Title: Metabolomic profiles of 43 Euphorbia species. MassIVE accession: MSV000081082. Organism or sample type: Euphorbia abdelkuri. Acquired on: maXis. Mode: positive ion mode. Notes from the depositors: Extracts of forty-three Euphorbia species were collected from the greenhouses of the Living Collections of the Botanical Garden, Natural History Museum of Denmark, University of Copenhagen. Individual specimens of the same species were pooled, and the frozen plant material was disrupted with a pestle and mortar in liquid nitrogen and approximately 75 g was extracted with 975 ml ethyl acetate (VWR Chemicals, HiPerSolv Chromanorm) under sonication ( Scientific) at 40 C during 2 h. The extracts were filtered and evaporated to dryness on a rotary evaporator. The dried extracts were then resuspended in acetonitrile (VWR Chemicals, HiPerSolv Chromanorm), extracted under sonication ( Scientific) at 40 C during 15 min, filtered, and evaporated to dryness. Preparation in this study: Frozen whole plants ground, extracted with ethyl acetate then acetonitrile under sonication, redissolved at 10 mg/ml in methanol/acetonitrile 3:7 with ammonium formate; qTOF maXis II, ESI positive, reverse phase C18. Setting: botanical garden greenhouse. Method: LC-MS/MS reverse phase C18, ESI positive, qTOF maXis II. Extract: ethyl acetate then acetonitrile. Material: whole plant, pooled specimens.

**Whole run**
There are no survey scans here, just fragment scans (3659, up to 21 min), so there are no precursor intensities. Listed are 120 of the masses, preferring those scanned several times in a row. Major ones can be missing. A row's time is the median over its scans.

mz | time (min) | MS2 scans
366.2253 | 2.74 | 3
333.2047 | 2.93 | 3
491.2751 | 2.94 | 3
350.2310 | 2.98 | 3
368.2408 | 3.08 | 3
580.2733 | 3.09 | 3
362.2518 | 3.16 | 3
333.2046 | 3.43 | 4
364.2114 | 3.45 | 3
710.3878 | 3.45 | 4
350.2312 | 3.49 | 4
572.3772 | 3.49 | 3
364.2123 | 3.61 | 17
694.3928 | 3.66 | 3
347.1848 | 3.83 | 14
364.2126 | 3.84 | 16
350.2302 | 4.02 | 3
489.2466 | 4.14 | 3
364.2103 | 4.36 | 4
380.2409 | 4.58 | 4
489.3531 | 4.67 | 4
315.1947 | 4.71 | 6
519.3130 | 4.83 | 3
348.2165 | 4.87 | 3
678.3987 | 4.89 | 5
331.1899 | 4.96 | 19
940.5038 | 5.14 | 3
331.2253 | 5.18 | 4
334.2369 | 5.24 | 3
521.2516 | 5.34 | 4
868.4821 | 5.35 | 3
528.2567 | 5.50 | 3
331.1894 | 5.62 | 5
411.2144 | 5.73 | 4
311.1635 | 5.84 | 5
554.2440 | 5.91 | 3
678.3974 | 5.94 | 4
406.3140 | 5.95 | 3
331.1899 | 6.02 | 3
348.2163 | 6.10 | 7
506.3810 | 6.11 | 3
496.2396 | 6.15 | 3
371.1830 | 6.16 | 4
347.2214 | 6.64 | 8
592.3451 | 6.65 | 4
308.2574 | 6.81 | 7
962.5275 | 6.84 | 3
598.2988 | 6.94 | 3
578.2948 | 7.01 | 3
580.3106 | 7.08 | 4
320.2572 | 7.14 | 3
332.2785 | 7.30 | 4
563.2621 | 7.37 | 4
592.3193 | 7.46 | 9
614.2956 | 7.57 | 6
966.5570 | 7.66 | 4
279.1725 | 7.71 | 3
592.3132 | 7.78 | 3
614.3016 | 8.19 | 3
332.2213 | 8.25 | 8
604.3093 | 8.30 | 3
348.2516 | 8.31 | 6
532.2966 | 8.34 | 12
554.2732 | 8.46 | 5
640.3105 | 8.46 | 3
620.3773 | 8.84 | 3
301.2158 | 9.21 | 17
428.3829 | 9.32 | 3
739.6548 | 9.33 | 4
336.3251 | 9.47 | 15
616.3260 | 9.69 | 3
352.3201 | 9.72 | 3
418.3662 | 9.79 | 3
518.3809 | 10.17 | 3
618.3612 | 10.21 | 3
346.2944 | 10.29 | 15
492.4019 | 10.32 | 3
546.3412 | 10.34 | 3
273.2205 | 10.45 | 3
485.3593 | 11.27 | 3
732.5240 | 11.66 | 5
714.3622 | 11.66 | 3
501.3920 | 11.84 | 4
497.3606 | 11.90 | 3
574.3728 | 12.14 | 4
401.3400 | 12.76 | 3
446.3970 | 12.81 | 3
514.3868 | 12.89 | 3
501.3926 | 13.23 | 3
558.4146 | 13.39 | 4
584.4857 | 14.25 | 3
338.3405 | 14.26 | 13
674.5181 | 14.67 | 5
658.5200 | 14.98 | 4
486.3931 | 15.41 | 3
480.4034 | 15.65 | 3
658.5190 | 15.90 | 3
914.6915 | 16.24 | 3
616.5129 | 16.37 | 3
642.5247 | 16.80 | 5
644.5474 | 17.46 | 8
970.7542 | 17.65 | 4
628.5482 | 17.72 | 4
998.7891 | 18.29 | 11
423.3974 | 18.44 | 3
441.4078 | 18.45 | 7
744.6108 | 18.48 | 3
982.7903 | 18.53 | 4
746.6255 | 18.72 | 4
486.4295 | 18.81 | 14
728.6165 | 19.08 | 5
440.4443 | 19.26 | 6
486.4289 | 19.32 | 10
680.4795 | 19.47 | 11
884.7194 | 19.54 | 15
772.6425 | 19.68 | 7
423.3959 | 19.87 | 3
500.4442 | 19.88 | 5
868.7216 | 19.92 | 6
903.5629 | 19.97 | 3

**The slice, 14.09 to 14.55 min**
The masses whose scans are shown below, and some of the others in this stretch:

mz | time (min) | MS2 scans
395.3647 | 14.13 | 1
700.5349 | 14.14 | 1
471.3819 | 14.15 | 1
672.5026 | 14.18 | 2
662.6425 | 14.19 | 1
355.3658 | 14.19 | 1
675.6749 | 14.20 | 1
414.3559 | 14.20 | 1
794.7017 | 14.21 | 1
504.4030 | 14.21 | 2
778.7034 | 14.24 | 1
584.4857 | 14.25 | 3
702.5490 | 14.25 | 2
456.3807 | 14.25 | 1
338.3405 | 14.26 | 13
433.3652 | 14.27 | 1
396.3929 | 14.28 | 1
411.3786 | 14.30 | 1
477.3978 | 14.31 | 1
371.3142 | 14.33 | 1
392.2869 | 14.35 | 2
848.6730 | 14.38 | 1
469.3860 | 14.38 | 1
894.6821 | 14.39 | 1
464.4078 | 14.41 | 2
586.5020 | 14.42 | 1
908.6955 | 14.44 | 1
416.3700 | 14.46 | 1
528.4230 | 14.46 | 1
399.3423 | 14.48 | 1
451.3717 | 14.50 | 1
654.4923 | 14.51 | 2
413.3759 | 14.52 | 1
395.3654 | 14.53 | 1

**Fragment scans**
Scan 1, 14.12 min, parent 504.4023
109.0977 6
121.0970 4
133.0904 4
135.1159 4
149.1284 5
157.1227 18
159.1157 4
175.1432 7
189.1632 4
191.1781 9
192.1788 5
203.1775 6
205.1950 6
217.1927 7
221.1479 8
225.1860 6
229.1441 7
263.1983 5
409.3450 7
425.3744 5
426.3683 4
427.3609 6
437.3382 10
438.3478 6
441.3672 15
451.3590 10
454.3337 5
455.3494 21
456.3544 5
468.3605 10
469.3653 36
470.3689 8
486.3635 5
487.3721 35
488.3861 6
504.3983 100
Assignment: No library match. No formula scored well. Neutral losses: H2O + NH3 to 469.3653. Low-mass fragments fit 159.1157 C12H15+, 135.1159 C10H15+.

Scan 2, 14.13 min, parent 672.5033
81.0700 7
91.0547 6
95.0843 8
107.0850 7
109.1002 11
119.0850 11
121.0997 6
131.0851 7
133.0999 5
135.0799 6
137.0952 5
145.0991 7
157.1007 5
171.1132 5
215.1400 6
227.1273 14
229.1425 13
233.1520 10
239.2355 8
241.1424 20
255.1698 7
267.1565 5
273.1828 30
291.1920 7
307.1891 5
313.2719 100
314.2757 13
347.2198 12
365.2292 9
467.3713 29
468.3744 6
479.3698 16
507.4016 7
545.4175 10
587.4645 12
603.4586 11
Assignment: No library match. Tentative formulas, best first: C37H70NO9+, score 0.16. Low-mass fragments fit 157.1007 C12H13+, 137.0952 C9H13O+, 135.0799 C9H11O+, 133.0999 C10H13+, 131.0851 C10H11+, 119.0850 C9H11+, 109.1002 C8H13+, 107.0850 C8H11+, 95.0843 C7H11+, 81.0700 C6H9+.

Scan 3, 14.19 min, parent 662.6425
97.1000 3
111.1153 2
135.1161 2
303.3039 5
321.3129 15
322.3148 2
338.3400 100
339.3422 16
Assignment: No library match. Tentative formulas, best first: C43H84NO3+, score 0.75. The first would be C43H83NO3 as [M+H]+. Assuming C43H84NO3+: fragments: 338.3400 C22H44NO+, 321.3129 C22H41O+, 303.3039 C22H39+.

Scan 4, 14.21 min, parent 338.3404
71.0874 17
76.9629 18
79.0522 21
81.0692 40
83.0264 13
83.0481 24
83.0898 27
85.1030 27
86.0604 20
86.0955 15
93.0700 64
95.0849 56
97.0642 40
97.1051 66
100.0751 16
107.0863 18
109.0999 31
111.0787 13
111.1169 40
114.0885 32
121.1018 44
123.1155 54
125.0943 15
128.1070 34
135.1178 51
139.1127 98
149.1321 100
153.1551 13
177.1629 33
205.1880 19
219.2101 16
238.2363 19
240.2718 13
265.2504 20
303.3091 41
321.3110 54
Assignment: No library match. No formula scored well. Low-mass fragments fit 123.1155 C9H15+, 109.0999 C8H13+, 100.0751 C5H10NO+, 97.0642 C6H9O+, 95.0849 C7H11+, 93.0700 C7H9+, 86.0955 C5H12N+, 81.0692 C6H9+. Possible markers: 86.0955 (leucine or isoleucine immonium).

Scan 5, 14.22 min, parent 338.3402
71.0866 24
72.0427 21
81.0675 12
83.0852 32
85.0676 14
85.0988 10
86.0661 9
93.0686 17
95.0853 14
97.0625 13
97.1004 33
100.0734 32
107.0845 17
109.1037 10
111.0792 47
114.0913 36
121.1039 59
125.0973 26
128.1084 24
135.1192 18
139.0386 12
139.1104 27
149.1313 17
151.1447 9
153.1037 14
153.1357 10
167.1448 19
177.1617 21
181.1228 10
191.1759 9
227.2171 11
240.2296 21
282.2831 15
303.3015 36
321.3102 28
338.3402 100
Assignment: Composition C22H44NO+; not identified further.

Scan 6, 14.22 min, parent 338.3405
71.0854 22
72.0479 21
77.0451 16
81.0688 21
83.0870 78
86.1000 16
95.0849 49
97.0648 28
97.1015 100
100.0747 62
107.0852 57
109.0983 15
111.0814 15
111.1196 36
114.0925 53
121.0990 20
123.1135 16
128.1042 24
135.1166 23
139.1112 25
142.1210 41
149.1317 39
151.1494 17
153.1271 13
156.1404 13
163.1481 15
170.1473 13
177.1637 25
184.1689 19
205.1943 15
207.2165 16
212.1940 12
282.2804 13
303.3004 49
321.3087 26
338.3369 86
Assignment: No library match. No formula scored well. Low-mass fragments fit 153.1271 C10H17O+, 139.1112 C9H15O+, 135.1166 C10H15+, 107.0852 C8H11+, 97.0648 C6H9O+, 95.0849 C7H11+, 81.0688 C6H9+, 71.0854 C5H11+.

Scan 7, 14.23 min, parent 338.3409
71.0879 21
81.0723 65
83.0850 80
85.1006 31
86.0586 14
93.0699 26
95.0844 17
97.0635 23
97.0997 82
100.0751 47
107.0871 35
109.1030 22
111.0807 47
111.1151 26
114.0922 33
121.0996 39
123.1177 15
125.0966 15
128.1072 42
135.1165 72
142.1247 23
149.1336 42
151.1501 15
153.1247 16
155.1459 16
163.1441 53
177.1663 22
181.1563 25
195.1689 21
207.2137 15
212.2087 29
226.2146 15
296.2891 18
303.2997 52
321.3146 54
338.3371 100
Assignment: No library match. No formula scored well. Neutral losses: NH3 to 321.3146. Low-mass fragments fit 135.1165 C10H15+, 100.0751 C5H10NO+, 95.0844 C7H11+, 93.0699 C7H9+, 85.1006 C6H13+, 83.0850 C6H11+.

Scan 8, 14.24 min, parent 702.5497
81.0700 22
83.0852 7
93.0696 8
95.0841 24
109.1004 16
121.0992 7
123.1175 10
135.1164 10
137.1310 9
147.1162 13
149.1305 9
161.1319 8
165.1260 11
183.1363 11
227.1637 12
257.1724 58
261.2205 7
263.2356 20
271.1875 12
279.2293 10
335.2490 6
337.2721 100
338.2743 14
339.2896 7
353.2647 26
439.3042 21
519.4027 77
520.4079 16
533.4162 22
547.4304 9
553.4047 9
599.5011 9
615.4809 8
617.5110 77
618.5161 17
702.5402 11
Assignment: Ion formula probably C39H76NO9+. This spectrum alone may not be enough to confirm it. Estimated probability 0.55.
Fragment ions:
  81.0700 C6H9+
  83.0852 C6H11+
  93.0696 C7H9+
  95.0841 C7H11+
  109.1004 C8H13+
  135.1164 C10H15+
  137.1310 C10H17+
  147.1162 C11H15+
  161.1319 C12H17+
  165.1260 C11H17O+
  183.1363 C11H19O2+
  227.1637 C13H23O3+
  257.1724 C14H25O4+
  261.2205 C18H29O+
  263.2356 C18H31O+
  271.1875 C15H27O4+
  279.2293 C18H31O2+
  337.2721 C21H37O3+
  353.2647 C21H37O4+
  615.4809 C35H67O8+ loss of C4H9NO
  702.5402 precursor

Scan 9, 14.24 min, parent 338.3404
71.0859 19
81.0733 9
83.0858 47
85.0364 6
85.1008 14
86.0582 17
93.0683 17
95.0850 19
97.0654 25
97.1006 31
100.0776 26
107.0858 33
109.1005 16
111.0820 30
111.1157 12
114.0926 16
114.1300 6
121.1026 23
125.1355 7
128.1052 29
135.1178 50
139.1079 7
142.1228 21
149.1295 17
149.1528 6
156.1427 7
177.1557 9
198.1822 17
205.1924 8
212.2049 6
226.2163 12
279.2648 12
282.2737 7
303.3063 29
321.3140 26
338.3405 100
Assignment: Composition C22H44NO+; not identified further. A better scan would help confirm this.

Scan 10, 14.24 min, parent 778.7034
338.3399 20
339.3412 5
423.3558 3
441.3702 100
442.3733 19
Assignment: Ion formula probably C52H92NO3+. Estimated probability 0.59.
Fragment ions:
  338.3399 C22H44NO+
  441.3702 C30H49O2+

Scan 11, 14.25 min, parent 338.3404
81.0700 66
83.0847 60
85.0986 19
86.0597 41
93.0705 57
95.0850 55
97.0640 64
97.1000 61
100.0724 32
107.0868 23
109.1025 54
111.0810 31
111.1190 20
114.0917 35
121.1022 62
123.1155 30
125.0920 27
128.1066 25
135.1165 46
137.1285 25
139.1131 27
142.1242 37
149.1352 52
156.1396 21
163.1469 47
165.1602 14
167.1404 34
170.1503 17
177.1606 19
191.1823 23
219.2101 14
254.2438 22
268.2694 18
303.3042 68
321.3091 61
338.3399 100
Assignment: Composition C22H44NO+; not identified further.

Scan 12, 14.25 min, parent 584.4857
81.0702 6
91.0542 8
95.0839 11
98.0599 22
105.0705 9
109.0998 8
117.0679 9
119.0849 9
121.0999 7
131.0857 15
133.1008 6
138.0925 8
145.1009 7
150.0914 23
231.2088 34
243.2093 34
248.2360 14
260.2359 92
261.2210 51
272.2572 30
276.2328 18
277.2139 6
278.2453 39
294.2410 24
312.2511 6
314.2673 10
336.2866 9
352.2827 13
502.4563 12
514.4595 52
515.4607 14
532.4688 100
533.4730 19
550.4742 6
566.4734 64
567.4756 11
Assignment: Likely formula C34H65NO6 ([M+H]+, ion C34H66NO6+). Estimated probability 0.90.
Fragment ions:
  81.0702 C6H9+
  91.0542 C7H7+
  98.0599 C5H8NO+
  109.0998 C8H13+
  119.0849 C9H11+
  133.1008 C10H13+
  145.1009 C11H13+
  231.2088 C17H27+
  243.2093 C18H27+
  248.2360 C17H30N+
  260.2359 C18H30N+
  272.2572 C16H34NO2+
  277.2139 C18H29O2+
  278.2453 C18H32NO+
  294.2410 C18H32NO2+
  312.2511 C18H34NO3+
  314.2673 C18H36NO3+
  336.2866 C21H38NO2+
  352.2827 C21H38NO3+
  566.4734 C34H64NO5+ loss of H2O

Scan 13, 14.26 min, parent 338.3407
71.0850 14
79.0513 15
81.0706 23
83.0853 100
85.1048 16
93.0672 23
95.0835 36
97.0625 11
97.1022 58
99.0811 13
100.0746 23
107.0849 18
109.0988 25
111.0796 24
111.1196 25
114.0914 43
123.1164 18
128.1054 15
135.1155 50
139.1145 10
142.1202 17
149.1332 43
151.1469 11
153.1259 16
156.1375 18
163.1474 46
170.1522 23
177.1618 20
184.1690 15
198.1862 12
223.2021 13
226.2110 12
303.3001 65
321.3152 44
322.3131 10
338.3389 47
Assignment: Composition C22H44NO+; not identified further. A better scan would help confirm this.

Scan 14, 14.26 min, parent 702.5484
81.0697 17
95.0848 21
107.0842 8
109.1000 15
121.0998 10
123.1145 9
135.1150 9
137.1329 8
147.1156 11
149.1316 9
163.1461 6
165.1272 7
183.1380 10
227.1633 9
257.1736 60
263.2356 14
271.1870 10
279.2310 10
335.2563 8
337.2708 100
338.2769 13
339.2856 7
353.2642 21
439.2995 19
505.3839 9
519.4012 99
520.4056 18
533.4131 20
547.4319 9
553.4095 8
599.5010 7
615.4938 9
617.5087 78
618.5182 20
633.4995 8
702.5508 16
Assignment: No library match. No formula scored well. Low-mass fragments fit 147.1156 C11H15+, 109.1000 C8H13+, 107.0842 C8H11+, 95.0848 C7H11+, 81.0697 C6H9+.

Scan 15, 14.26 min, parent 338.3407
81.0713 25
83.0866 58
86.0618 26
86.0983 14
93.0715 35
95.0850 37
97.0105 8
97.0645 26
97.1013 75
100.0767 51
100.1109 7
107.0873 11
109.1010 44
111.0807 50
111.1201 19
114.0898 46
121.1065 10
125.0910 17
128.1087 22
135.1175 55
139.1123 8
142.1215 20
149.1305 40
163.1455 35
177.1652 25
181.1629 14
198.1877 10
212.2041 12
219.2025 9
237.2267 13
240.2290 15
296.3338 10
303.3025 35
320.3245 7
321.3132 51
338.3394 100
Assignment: Composition C22H44NO+; not identified further. A better scan would help confirm this.

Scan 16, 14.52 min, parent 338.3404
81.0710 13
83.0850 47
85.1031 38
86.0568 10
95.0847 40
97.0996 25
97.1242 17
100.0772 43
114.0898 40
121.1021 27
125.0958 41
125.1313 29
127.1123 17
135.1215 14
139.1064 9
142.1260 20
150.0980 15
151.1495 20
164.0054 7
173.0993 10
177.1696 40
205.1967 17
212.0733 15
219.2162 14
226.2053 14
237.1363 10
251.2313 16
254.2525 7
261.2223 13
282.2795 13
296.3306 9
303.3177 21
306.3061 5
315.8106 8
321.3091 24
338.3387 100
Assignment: Composition C22H44NO+; not identified further.

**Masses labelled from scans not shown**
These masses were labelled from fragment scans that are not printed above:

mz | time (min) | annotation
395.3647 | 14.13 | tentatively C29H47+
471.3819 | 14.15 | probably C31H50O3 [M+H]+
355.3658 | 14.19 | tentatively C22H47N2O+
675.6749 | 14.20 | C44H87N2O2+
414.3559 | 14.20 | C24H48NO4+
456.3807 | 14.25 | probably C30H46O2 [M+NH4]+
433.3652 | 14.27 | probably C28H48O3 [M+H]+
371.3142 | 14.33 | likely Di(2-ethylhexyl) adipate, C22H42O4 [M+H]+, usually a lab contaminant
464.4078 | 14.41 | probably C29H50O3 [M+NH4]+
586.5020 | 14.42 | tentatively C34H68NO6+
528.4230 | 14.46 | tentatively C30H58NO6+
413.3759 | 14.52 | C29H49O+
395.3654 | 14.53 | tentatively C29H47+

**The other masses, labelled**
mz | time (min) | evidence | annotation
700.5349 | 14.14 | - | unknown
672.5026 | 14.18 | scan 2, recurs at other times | unknown (perhaps background, or a peak's tail)
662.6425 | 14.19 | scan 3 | unknown
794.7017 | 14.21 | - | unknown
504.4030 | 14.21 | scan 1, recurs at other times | unknown (perhaps background, or a peak's tail)
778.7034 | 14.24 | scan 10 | tentatively C52H92NO3+
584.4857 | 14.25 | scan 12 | probably C34H65NO6 [M+H]+
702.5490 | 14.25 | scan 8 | tentatively C39H76NO9+
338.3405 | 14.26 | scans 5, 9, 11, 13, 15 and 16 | probably C22H44NO+
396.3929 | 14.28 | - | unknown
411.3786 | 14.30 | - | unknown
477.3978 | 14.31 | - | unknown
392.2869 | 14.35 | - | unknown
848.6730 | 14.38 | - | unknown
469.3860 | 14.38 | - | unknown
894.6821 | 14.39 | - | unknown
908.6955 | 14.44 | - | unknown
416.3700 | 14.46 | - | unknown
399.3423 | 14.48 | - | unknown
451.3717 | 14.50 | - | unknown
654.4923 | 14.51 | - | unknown